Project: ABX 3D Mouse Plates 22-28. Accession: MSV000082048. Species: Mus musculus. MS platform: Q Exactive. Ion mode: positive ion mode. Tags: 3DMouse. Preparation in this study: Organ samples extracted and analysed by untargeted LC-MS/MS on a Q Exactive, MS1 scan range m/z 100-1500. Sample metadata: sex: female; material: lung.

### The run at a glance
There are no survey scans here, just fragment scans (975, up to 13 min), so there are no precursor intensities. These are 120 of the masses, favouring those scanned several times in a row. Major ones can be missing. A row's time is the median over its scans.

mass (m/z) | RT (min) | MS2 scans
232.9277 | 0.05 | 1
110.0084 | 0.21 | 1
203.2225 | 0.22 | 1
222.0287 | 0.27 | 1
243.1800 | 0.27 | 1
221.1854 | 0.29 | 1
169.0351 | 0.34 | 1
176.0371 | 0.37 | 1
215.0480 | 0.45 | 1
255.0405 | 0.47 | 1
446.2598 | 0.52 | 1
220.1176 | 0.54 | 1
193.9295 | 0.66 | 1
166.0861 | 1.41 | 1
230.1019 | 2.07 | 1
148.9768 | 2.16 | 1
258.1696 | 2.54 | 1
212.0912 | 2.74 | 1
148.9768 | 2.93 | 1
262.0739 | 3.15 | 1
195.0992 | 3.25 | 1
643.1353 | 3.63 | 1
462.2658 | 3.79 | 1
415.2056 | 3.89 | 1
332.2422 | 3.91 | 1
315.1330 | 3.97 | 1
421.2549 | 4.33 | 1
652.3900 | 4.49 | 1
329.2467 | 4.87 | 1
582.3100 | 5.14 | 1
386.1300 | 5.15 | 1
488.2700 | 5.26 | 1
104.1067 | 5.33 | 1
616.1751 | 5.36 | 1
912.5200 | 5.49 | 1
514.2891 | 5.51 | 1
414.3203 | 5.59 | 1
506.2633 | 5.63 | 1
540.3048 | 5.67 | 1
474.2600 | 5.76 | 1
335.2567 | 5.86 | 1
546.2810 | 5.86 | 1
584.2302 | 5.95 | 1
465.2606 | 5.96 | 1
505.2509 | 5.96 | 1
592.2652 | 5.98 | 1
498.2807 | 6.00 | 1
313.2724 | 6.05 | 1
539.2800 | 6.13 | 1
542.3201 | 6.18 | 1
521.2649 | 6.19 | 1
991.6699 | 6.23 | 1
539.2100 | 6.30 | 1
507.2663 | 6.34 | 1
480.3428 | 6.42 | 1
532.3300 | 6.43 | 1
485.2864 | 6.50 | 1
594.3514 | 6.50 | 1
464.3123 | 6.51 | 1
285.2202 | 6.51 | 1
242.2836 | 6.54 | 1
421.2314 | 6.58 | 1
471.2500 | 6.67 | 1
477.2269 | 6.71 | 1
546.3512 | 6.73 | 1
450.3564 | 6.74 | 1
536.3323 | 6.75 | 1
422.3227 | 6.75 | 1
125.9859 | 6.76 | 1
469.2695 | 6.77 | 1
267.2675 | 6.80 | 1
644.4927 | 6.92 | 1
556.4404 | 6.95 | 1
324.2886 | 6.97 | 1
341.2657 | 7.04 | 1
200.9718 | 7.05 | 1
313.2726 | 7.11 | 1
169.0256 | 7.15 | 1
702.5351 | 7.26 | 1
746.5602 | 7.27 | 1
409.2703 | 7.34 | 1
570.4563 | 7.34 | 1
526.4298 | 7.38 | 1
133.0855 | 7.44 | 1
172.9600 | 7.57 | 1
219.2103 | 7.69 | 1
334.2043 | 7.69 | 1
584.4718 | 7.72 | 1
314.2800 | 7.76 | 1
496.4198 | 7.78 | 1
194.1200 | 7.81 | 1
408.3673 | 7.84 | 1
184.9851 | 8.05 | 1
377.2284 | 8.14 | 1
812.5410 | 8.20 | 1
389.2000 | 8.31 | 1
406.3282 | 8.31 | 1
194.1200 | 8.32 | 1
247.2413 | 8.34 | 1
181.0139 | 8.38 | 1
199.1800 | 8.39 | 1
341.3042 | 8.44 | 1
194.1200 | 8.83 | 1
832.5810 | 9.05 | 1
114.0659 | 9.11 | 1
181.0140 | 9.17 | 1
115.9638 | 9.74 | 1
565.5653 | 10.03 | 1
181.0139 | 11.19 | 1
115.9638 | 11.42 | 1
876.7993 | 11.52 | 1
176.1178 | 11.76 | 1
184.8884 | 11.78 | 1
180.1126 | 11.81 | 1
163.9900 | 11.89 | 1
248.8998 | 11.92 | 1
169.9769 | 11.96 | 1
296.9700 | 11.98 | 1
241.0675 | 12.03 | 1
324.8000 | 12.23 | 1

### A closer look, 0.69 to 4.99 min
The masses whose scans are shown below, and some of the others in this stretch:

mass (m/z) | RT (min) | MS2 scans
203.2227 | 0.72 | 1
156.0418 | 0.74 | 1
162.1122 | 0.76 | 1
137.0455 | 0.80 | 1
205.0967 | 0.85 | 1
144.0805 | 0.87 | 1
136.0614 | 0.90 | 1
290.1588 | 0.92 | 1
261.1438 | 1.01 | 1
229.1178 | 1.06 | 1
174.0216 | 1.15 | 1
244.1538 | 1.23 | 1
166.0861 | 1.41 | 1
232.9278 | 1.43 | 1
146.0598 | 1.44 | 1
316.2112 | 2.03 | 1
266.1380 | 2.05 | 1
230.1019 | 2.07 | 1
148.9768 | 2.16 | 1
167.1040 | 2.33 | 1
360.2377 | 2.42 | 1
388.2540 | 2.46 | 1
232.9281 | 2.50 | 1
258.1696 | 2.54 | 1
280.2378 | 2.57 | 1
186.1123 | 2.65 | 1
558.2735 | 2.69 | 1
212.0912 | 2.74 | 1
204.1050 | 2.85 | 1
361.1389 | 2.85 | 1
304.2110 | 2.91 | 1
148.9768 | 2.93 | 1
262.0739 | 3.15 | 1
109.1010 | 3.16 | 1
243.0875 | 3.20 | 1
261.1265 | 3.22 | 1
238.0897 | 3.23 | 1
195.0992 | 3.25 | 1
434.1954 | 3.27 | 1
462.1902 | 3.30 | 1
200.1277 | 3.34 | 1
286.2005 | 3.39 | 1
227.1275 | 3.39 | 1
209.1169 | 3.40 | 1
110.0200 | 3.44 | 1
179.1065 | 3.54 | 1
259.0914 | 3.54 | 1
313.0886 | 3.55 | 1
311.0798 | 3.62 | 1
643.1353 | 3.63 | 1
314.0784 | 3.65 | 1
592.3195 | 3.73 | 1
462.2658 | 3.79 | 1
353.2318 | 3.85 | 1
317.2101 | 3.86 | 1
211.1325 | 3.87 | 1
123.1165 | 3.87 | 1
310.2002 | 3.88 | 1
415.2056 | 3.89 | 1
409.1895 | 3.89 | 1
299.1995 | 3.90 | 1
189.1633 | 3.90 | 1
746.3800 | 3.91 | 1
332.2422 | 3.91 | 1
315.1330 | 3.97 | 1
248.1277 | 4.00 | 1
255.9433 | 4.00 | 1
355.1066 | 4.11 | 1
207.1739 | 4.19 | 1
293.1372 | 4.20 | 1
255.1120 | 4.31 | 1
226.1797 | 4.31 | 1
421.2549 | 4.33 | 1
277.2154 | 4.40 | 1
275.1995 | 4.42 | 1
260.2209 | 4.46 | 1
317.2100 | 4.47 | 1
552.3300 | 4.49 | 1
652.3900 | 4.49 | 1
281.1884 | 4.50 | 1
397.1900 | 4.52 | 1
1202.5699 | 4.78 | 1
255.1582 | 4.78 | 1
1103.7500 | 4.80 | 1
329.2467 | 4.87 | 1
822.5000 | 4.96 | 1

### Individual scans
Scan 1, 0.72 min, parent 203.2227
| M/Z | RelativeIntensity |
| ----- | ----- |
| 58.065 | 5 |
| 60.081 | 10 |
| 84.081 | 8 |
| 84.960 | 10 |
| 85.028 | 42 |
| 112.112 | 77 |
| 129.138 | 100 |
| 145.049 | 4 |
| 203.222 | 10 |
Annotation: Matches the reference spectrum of Spermine. Formula C10H26N4, ion [M+H]+, structure C(CCN)NCCCCNCCCN. (Organic nitrogen compounds / Organonitrogen compounds).
Fragment ions:
58.065 C3H8N+
84.081 C5H10N+
129.138 C7H17N2+ (*CCCCNCCCN)
203.222 precursor

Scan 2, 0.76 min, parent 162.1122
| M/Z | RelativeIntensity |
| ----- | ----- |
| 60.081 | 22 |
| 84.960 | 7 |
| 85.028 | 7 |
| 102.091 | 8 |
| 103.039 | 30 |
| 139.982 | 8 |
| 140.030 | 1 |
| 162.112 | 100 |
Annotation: Composition C7H16NO3+; not identified further. Confidence 1.00.
Fragment ions:
60.081 C3H10N+
85.028 C4H5O2+
102.091 C5H12NO+ (C2H4O2 lost)
103.039 C4H7O3+ (C3H9N lost)
162.112 precursor

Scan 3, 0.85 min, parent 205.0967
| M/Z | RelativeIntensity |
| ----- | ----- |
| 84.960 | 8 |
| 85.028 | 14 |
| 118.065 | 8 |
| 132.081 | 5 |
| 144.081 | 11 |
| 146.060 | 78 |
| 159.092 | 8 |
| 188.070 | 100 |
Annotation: Level 2: Tryptophan | C11H12N2O2 | [M+H]+ | NC(Cc1c[nH]c2ccccc12)C(=O)O The isomer O=C(O)CNCc1c[nH]c2ccccc12 fits about as well. (Indoles and derivatives).
Fragment ions:
118.065 C8H8N+ (C3H5NO2 lost)
132.081 C9H10N+ (C2H3NO2 lost)
144.081 C10H10N+ (CH3NO2 lost)
146.060 C9H8NO+ (C2H5NO lost)
159.092 C10H11N2+ (CH2O2 lost)
188.070 C11H10NO2+ (NH3 lost)

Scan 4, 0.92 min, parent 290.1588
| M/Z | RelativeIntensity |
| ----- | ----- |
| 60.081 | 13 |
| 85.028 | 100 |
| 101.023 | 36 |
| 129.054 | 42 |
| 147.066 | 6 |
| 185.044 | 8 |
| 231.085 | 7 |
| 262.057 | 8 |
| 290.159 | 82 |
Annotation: Fragments are those of a acylcarnitine. Mass fits CAR 6:1;O2, C13H23NO6, as [M+H]+.
Fragment ions:
60.081 C3H10N+
85.028 C4H5O2+
101.023 C4H5O3+
129.054 C6H9O3+
147.066 C6H11O4+
290.159 precursor

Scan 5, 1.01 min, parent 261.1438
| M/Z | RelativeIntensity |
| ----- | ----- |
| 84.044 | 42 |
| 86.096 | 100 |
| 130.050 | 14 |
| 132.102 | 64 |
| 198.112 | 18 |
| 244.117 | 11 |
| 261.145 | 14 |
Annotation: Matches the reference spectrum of gamma-Glutamylleucine. Formula C11H20N2O5, ion [M+H]+, structure CC(C)CC(N=C(O)CCC(N)C(=O)O)C(=O)O. A positional isomer or stereoisomer could give the same spectrum. Belongs to Organic acids and derivatives > Carboxylic acids and derivatives.
Fragment ions:
84.044 C4H6NO+
86.096 C5H12N+
130.050 C5H8NO3+
132.102 C6H14NO2+
198.112 C10H16NO3+ (CH5NO2 lost)
244.117 C11H18NO5+ (NH3 lost)
261.145 precursor

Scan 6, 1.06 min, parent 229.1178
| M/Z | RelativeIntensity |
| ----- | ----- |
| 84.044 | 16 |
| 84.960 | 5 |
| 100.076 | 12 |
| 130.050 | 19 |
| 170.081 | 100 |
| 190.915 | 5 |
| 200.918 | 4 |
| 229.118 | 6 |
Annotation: Composition C10H17N2O4+; not identified further. Confidence 0.94. Class: Carboxylic acids and derivatives.
Fragment ions:
84.044 C4H6NO+
100.076 C5H10NO+
130.050 C5H8NO3+ (C5H9NO lost)
170.081 C8H12NO3+ (C2H5NO lost)
229.118 precursor

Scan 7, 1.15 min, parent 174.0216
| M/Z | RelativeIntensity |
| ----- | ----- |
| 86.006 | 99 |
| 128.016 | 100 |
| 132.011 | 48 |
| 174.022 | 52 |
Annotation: Ion C6H8NO3S+, likely [M+H]+ of C6H7NO3S; structure open. Confidence 0.78.
Ranked candidates for C6H7NO3S [M+H]+:
CC(=O)C1=NC(C(=O)O)CS1 (in silico): 0.21
7-oxo-4-thia-1-azabicyclo[3.2.0]heptane-2-carboxylic acid, O=C(O)C1CSC2CC(=O)N21: 0.07
something else: 0.72
Fragment ions:
86.006 C3H4NS+ (C3H4O3 lost)
128.016 C5H6NOS+ (CH2O2 lost)
132.011 C4H6NO2S+ (C2H2O lost)
174.022 precursor

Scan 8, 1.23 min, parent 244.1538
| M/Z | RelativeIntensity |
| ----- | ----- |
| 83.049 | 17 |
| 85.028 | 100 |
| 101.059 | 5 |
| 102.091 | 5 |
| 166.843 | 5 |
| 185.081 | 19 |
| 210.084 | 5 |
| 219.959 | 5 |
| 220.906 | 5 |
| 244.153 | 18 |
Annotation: Composition C12H22NO4+; not identified further. Confidence 1.00. Class: Fatty Acyls.
Fragment ions:
83.049 C5H7O+
85.028 C4H5O2+
101.059 C5H9O2+
102.091 C5H12NO+
185.081 C9H13O4+ (C3H9N lost)
244.153 precursor

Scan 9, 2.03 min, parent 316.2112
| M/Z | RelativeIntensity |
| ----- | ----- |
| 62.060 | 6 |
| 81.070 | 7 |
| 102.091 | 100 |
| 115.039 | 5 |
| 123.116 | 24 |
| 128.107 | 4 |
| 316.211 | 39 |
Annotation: Ion C16H30NO5+, likely [M+H]+ of C16H29NO5; structure open. Confidence 0.91. Class: Fatty Acyls.
Ranked candidates for C16H29NO5 [M+H]+:
COC(=O)CCC(=O)OCCN1C(C)(C)CC(O)CC1(C)C: 0.11
CC1(C)CC(OC(=O)CCCC(=O)O)CC(C)(C)N1CCO (in silico): 0.03
COC(=O)CCC(=O)OC1CC(C)(C)N(CCO)C(C)(C)C1 (in silico): 0.03
something else: 0.83
Fragment ions:
62.060 C2H8NO+
81.070 C6H9+
102.091 C5H12NO+
115.039 C5H7O3+
123.116 C9H15+
128.107 C7H14NO+
316.211 precursor

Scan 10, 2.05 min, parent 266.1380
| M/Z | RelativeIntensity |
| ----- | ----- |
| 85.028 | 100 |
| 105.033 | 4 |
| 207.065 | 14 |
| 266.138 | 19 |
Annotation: Composition C14H20NO4+; not identified further. Confidence 1.00.
Fragment ions:
85.028 C4H5O2+
105.033 C7H5O+
207.065 C11H11O4+ (C3H9N lost)
266.138 precursor

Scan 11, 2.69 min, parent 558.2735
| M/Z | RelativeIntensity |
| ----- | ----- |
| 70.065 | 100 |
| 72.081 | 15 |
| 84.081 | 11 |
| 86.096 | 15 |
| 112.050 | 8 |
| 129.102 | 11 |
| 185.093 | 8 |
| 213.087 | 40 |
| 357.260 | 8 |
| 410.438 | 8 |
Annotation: Small ions: 129.102 C6H13N2O+, 112.050 C4H6N3O+, 86.096 C5H12N+, 84.081 C5H10N+, 72.081 C4H10N+, 70.065 C4H8N+.

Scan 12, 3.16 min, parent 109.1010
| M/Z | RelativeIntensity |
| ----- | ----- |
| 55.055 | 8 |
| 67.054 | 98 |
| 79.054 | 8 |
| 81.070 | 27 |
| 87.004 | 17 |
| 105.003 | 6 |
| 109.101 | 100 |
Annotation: Composition C8H13+; not identified further. Confidence 1.00.
Fragment ions:
55.055 C4H7+ (C4H6 lost)
67.054 C5H7+ (C3H6 lost)
79.054 C6H7+ (C2H6 lost)
81.070 C6H9+ (C2H4 lost)
109.101 precursor

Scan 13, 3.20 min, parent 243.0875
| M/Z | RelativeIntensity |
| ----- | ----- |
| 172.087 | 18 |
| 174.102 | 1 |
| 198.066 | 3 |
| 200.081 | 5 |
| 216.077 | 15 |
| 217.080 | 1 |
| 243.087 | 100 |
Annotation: Best structure, with high confidence: lumichrome, Cc1cc2nc3[nH]c(=O)[nH]c(=O)c3nc2cc1C (C12H10N4O2, [M+H]+). Confidence 0.95. Class: Pteridines and derivatives.
Ranked candidates for C12H10N4O2 [M+H]+:
lumichrome, Cc1cc2nc3[nH]c(=O)[nH]c(=O)c3nc2cc1C: 0.95
something else: 0.05
Fragment ions:
172.087 C10H10N3+ (C2HNO2 lost)
198.066 C11H8N3O+ (CH3NO lost)
200.081 C11H10N3O+ (HNCO lost)
216.077 C11H10N3O2+ (HCN lost)
243.087 precursor

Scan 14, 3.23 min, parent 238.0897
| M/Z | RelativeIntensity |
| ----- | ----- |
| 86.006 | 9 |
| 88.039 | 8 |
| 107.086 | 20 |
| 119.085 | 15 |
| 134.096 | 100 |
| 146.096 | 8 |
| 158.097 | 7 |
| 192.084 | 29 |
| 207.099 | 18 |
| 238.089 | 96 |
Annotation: [M+H]+ of C12H15NO2S; a weak lead is 2-(3,4-dimethylphenyl)-1,3-thiazolidine-4-carboxylic acid, Cc1ccc(C2NC(C(=O)O)CS2)cc1C or something close to it. Confidence 0.51. Class: Carboxylic acids and derivatives.
Fragment ions:
86.006 C3H4NS+
88.039 C3H6NO2+
107.086 C8H11+
119.085 C9H11+
134.096 C9H12N+
146.096 C10H12N+ (C2H4O2S lost)
158.097 C11H12N+ (CH4O2S lost)
192.084 C11H14NS+ (CH2O2 lost)
238.089 precursor

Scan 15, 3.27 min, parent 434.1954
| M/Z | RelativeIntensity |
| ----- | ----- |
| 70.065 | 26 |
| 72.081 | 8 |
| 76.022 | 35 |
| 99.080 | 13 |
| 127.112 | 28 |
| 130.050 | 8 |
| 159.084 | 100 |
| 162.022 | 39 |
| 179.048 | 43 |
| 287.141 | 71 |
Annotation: Ion C18H32N3O7S+, likely [M+H]+ of C18H31N3O7S; structure open. Confidence 0.95. Class: Carboxylic acids and derivatives.
Ranked candidates for C18H31N3O7S [M+H]+:
CCCCCC(=O)CCSCC(NC(=O)CCC(N)C(=O)O)C(=O)NCC(=O)O (in silico): 0.21
something else: 0.79
Fragment ions:
70.065 C4H8N+
72.081 C4H10N+
76.022 C2H6NS+
99.080 C6H11O+
127.112 C8H15O+
130.050 C5H8NO3+
159.084 C8H15OS+
162.022 C5H8NO3S+
287.141 C13H23N2O3S+

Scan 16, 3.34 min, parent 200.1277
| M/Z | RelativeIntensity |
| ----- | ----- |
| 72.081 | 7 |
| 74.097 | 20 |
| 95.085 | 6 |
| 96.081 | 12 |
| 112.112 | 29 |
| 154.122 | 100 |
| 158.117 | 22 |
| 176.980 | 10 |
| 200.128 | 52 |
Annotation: Ion C10H18NO3+, likely [M+H]+ of C10H17NO3; structure open. Confidence 0.97. Class: Carboxylic acids and derivatives.
Ranked candidates for C10H17NO3 [M+H]+:
CC(=O)CC(C)=NC(C(=O)O)C(C)C (in silico): 0.15
something else: 0.85
Fragment ions:
72.081 C4H10N+
74.097 C4H12N+
95.085 C7H11+
96.081 C6H10N+
112.112 C7H14N+ (C3H4O3 lost)
154.122 C9H16NO+ (CH2O2 lost)
158.117 C8H16NO2+ (C2H2O lost)
200.128 precursor

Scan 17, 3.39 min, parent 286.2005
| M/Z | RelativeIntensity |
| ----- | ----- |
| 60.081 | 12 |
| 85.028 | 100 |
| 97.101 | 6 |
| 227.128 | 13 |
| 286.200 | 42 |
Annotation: Composition C15H28NO4+; not identified further. Confidence 1.00. Class: Fatty Acyls.
Fragment ions:
60.081 C3H10N+
85.028 C4H5O2+
97.101 C7H13+
227.128 C12H19O4+ (C3H9N lost)
286.200 precursor

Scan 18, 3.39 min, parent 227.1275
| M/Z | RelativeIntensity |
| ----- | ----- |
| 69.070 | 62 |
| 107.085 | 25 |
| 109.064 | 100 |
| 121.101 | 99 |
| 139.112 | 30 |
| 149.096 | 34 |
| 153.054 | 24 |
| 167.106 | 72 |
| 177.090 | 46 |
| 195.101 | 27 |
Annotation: Ion C12H19O4+, likely [M+H]+ of C12H18O4; structure open. Confidence 0.92.
Fragment ions:
69.070 C5H9+
107.085 C8H11+
109.064 C7H9O+
121.101 C9H13+
139.112 C9H15O+ (C3H4O3 lost)
149.096 C10H13O+ (C2H6O3 lost)
153.054 C8H9O3+ (C4H10O lost)
167.106 C10H15O2+ (C2H4O2 lost)
177.090 C11H13O2+
195.101 C11H15O3+ (CH4O lost)

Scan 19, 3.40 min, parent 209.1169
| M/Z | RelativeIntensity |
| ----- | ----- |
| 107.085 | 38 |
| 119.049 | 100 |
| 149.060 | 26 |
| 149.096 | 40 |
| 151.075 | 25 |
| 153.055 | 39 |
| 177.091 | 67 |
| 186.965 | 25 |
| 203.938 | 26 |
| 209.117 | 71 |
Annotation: Comes out with scan 18, and the two masses fit one molecule, C12H18O4, as [M+H]+ there and [M+H-H2O]+ here. That would make the ion C12H17O3+.
Fragment ions:
107.085 C8H11+
119.049 C8H7O+ (C4H10O2 lost)
149.060 C9H9O2+ (C3H8O lost)
149.096 C10H13O+ (C2H4O2 lost)
151.075 C9H11O2+ (C3H6O lost)
153.055 C8H9O3+ (C4H8 lost)
177.091 C11H13O2+ (CH4O lost)
209.117 precursor

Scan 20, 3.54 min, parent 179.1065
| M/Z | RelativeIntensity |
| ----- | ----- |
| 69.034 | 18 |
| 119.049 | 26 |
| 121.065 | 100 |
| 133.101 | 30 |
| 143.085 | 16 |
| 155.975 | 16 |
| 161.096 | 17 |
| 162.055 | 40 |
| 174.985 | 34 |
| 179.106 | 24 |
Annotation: Composition C11H15O2+; not identified further. Confidence 0.99.
Fragment ions:
69.034 C4H5O+
119.049 C8H7O+ (C3H8O lost)
121.065 C8H9O+ (C3H6O lost)
133.101 C10H13+ (CH2O2 lost)
143.085 C11H11+ (2 H2O lost)
161.096 C11H13O+ (H2O lost)
179.106 precursor

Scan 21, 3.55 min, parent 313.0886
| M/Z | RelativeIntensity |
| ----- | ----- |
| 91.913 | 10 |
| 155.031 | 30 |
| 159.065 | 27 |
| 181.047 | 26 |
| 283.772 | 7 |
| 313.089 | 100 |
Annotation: Ion C12H18NaO8+, likely [M+Na]+ of C12H18O8; structure open. Confidence 0.97.
Ranked candidates for C12H18O8 [M+Na]+:
COC(=O)CCC(=O)OCCOC(=O)CCC(=O)OC: 0.17
2-(2-acetyloxypropanoyloxy)ethyl 2-acetyloxypropanoate, CC(=O)OC(C)C(=O)OCCOC(=O)C(C)OC(C)=O: 0.11
2,3-diacetyloxypropyl 2-acetyloxypropanoate, CC(=O)OCC(COC(=O)C(C)OC(C)=O)OC(C)=O: 0.10
2-(3-acetyloxypropanoyloxy)ethyl 3-acetyloxypropanoate, CC(=O)OCCC(=O)OCCOC(=O)CCOC(C)=O: 0.09
something else: 0.53
Fragment ions:
155.031 C5H8NaO4+
159.065 C7H11O4+
181.047 C7H10NaO4+
313.089 precursor

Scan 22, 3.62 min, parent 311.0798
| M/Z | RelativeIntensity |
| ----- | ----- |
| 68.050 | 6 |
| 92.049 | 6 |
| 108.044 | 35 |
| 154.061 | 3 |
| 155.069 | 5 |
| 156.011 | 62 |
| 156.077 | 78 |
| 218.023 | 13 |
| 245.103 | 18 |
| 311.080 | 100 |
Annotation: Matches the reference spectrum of Sulfadimethoxine. Formula C12H14N4O4S, ion [M+H]+, structure c1c(NS(=O)(=O)c2ccc(N)cc2)nc(OC)nc1OC. Alternative with the same formula: Sulfadoxine (COc1ncnc(NS(=O)(=O)c2ccc(N)cc2)c1OC). Belongs to Benzenoids / Benzene and substituted derivatives.
Fragment ions:
92.049 C6H6N+
108.044 C6H6NO+
154.061 C6H8N3O2+
156.011 C6H6NO2S+
156.077 C6H10N3O2+
218.023 C6H8N3O4S+ (C6H7N lost)
245.103 C12H13N4O2+ (H2O2S lost)
311.080 precursor

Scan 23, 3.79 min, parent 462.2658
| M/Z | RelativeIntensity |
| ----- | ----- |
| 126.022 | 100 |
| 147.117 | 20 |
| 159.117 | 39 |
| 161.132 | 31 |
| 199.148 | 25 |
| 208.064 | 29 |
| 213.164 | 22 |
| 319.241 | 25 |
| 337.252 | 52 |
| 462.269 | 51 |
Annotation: Level 3: related to the [M+H-2H2O]+ ion of taurohyocholic acid, CC(CCC(=O)NCCS(=O)(=O)O)C1CCC2C3C(O)C(O)C4CC(O)CCC4(C)C3CCC12C, with -H2O (-18.0106 Da). That gives C26H40NO4S+. The scaffold is a hypothesis.
Fragment ions:
126.022 C2H8NO3S+
147.117 C11H15+
159.117 C12H15+
161.132 C12H17+
199.148 C15H19+
208.064 C7H14NO4S+
213.164 C16H21+
319.241 C24H31+
337.252 C24H33O+
462.269 precursor

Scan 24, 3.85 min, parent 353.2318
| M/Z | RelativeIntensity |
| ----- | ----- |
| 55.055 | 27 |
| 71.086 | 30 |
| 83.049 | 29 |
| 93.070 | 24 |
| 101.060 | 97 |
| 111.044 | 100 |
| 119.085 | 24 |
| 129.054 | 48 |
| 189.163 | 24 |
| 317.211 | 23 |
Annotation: Composition C20H33O5+; not identified further. Confidence 1.00.
Fragment ions:
55.055 C4H7+
71.086 C5H11+
83.049 C5H7O+
93.070 C7H9+
101.060 C5H9O2+
111.044 C6H7O2+
119.085 C9H11+
129.054 C6H9O3+
189.163 C14H21+
317.211 C20H29O3+ (2 H2O lost)

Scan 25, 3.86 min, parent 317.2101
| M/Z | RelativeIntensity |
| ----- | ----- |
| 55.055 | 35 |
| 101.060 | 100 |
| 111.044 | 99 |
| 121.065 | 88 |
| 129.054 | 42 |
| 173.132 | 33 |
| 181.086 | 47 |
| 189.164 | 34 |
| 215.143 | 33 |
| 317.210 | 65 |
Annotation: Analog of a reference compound (CCC=CCC(O)C=CC1C(O)CC2OC(=CCCCC(=O)O)CC21); mass difference -34.0055, -H2O2. Formula C20H28O3, [M+H]+. Treat the relationship as a lead only.
Fragment ions:
55.055 C4H7+
101.060 C5H9O2+
111.044 C6H7O2+
121.065 C8H9O+
129.054 C6H9O3+
181.086 C10H13O3+
317.210 precursor

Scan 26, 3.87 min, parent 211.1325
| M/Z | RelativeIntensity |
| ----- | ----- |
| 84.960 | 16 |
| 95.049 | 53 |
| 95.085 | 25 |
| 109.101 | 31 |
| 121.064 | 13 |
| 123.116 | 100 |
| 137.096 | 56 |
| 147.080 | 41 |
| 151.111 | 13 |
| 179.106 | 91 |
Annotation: Composition C12H19O3+; not identified further. Confidence 1.00.
Fragment ions:
95.049 C6H7O+
95.085 C7H11+
109.101 C8H13+
121.064 C8H9O+ (C4H10O2 lost)
123.116 C9H15+ (C3H4O3 lost)
137.096 C9H13O+ (C3H6O2 lost)
147.080 C10H11O+
151.111 C10H15O+ (C2H4O2 lost)
179.106 C11H15O2+ (CH4O lost)

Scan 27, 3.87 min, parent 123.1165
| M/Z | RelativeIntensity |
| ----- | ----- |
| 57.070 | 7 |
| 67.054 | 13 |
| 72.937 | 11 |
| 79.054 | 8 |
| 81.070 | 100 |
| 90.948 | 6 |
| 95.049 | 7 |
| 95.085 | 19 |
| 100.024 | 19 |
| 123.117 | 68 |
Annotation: Composition C9H15+; not identified further. Confidence 1.00.
Fragment ions:
57.070 C4H9+ (C5H6 lost)
67.054 C5H7+ (C4H8 lost)
79.054 C6H7+ (C3H8 lost)
81.070 C6H9+ (C3H6 lost)
95.085 C7H11+ (C2H4 lost)
123.117 precursor

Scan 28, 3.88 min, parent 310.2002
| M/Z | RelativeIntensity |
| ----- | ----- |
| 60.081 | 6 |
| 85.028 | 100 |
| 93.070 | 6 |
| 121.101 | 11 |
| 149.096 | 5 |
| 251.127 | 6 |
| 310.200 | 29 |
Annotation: CAR 10:3, C17H27NO4, [M+H]+; acylcarnitine by its class-specific fragments. Double-bond position and branching are not determined.
Fragment ions:
60.081 C3H10N+
85.028 C4H5O2+
93.070 C7H9+
121.101 C9H13+
149.096 C10H13O+
251.127 C14H19O4+ (C3H9N lost)
310.200 precursor

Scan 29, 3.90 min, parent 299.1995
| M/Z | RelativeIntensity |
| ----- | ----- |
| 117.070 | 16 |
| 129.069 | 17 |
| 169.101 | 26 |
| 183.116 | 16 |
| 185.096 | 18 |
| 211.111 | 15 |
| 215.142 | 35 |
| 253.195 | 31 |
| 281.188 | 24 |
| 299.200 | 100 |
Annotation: Appears at about the same time as scan 25, and together they fit one molecule, C20H28O3, as [M+H]+ there and [M+H-H2O]+ here. That would make the ion C20H27O2+.
Fragment ions:
117.070 C9H9+
129.069 C10H9+
169.101 C13H13+
183.116 C14H15+
185.096 C13H13O+
211.111 C15H15O+ (C5H12O lost)
215.142 C15H19O+ (C5H8O lost)
253.195 C19H25+ (CH2O2 lost)
299.200 precursor

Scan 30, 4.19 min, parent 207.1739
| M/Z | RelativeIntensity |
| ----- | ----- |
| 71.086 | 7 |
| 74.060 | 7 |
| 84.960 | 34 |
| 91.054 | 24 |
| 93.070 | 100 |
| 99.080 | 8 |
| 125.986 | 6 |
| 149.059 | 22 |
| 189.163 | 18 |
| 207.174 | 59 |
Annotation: Composition C14H23O+; not identified further. Confidence 0.92.
Fragment ions:
71.086 C5H11+
91.054 C7H7+
93.070 C7H9+
99.080 C6H11O+
189.163 C14H21+ (H2O lost)
207.174 precursor

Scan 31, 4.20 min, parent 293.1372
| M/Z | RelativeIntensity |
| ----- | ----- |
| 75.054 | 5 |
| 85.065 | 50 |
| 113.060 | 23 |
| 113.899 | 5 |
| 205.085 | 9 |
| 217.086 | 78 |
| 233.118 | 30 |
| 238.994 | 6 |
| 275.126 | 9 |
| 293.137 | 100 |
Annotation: Composition C16H21O5+; not identified further. Confidence 0.99.
Fragment ions:
85.065 C5H9O+
113.060 C6H9O2+
205.085 C12H13O3+ (C4H8O2 lost)
217.086 C13H13O3+ (C3H8O2 lost)
293.137 precursor

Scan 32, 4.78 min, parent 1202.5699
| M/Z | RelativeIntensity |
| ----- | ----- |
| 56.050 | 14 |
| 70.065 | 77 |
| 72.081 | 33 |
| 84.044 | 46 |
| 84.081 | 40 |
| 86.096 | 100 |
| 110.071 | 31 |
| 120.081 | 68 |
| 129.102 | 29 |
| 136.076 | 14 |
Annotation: Small ions: 136.076 C8H10NO+, 129.102 C6H13N2O+, 120.081 C8H10N+, 110.071 C5H8N3+, 86.096 C5H12N+, 84.081 C5H10N+, 84.044 C4H6NO+, 72.081 C4H10N+, 70.065 C4H8N+, 56.050 C3H6N+.

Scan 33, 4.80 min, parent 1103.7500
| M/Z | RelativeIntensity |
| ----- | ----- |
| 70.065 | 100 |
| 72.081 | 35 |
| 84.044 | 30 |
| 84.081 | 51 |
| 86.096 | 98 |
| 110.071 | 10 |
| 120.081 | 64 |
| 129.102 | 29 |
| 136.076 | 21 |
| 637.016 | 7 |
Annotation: Small ions: 136.076 C8H10NO+, 129.102 C6H13N2O+, 120.081 C8H10N+, 110.071 C5H8N3+, 86.096 C5H12N+, 84.081 C5H10N+, 84.044 C4H6NO+, 72.081 C4H10N+, 70.065 C4H8N+.

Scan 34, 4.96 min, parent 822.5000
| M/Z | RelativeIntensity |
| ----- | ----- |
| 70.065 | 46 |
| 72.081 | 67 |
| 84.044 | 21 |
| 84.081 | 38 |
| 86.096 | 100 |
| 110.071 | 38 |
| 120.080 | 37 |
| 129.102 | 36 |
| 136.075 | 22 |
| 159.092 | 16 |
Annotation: Small ions: 159.092 C10H11N2+, 136.075 C8H10NO+, 129.102 C6H13N2O+, 120.080 C8H10N+, 110.071 C5H8N3+, 86.096 C5H12N+, 84.081 C5H10N+, 84.044 C4H6NO+, 72.081 C4H10N+, 70.065 C4H8N+.

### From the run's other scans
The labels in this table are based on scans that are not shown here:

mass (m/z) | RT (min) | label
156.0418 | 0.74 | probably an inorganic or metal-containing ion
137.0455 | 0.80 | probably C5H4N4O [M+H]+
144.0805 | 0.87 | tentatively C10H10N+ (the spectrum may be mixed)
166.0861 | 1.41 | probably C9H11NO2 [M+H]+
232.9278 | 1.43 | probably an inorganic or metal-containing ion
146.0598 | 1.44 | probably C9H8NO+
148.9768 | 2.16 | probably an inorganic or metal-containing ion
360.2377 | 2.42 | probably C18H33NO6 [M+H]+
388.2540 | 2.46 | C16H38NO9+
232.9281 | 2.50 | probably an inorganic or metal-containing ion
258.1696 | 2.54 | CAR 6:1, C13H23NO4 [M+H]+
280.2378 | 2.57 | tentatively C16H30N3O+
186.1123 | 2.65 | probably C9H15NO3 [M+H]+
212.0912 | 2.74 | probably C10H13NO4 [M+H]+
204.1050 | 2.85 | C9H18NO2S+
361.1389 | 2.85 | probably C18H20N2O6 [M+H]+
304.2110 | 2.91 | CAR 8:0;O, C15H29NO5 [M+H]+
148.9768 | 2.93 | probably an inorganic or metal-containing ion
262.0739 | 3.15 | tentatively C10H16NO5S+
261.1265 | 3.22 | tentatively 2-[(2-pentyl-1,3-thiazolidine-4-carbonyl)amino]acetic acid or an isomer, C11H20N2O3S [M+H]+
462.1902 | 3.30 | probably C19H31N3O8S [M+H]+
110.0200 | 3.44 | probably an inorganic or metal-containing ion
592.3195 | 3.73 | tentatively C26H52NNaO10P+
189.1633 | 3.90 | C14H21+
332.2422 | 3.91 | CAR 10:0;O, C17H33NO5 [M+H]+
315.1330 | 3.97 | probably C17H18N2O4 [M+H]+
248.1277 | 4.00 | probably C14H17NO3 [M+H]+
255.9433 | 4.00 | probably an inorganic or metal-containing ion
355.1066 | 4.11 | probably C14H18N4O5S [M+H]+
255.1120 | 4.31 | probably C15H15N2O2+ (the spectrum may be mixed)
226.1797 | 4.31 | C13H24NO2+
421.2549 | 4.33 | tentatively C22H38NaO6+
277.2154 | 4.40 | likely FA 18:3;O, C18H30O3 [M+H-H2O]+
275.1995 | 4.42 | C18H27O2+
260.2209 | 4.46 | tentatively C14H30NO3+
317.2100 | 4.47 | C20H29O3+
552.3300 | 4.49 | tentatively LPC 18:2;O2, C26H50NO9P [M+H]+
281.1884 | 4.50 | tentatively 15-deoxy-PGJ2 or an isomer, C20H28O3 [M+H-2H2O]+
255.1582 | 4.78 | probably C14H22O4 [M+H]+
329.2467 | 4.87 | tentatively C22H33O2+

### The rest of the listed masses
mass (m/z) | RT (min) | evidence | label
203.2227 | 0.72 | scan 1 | putatively Spermine, C10H26N4 [M+H]+
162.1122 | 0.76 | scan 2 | C7H16NO3+
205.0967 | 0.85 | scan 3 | putatively Tryptophan or an isomer, C11H12N2O2 [M+H]+
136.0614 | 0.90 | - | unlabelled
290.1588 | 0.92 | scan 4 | CAR 6:1;O2, C13H23NO6 [M+H]+
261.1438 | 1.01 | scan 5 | putatively gamma-Glutamylleucine or an isomer, C11H20N2O5 [M+H]+
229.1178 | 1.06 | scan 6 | C10H17N2O4+
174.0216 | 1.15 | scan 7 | probably C6H7NO3S [M+H]+
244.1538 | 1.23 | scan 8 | C12H22NO4+
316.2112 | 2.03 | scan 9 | probably C16H29NO5 [M+H]+
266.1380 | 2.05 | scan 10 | C14H20NO4+
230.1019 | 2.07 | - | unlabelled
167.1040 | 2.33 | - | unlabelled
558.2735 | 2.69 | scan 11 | unlabelled
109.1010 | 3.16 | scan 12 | C8H13+
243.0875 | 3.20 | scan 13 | lumichrome, C12H10N4O2 [M+H]+
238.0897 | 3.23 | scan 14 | tentatively 2-(3,4-dimethylphenyl)-1,3-thiazolidine-4-carboxylic acid or an isomer, C12H15NO2S [M+H]+
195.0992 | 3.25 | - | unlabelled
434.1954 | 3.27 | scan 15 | probably C18H31N3O7S [M+H]+
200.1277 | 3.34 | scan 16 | probably C10H17NO3 [M+H]+
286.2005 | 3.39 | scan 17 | C15H28NO4+
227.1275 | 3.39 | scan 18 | probably C12H18O4 [M+H]+
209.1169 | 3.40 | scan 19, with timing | probably [M+H-H2O]+ of the molecule that gives 227.1275 (C12H18O4)
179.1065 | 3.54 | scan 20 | C11H15O2+
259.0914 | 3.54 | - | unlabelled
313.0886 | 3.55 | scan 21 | probably C12H18O8 [M+Na]+
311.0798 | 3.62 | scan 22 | putatively Sulfadimethoxine or an isomer, C12H14N4O4S [M+H]+, often an added standard
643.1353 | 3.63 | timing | probably [2M+Na]+ of the molecule that gives 311.0798 (putatively Sulfadimethoxine or an isomer), often an added standard
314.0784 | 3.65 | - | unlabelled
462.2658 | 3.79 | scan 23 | C26H40NO4S+
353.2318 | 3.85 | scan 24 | C20H33O5+
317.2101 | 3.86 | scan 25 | probably C20H28O3 [M+H]+
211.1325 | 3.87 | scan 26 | C12H19O3+
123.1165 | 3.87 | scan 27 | C9H15+
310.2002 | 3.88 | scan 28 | CAR 10:3, C17H27NO4 [M+H]+
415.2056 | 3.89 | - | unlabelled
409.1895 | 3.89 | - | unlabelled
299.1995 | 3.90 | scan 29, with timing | probably [M+H-H2O]+ of the molecule that gives 317.2101 (C20H28O3)
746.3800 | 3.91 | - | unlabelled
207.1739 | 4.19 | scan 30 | C14H23O+
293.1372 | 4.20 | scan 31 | C16H21O5+
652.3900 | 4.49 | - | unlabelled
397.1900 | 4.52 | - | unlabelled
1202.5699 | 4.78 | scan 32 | unlabelled
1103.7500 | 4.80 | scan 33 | unlabelled
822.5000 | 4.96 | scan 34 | unlabelled

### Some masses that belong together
- At 3.39 min, 2 masses probably come from one molecule, C12H18O4: 227.1275 [M+H]+ and 209.1169 [M+H-H2O]+.
- At 3.62 min, 2 masses probably come from one molecule, putatively Sulfadimethoxine or an isomer (C12H14N4O4S), often an added standard: 311.0798 [M+H]+ and 643.1353 [2M+Na]+.
- At 3.86 min, 2 masses probably come from one molecule, C20H28O3: 317.2101 [M+H]+ and 299.1995 [M+H-H2O]+.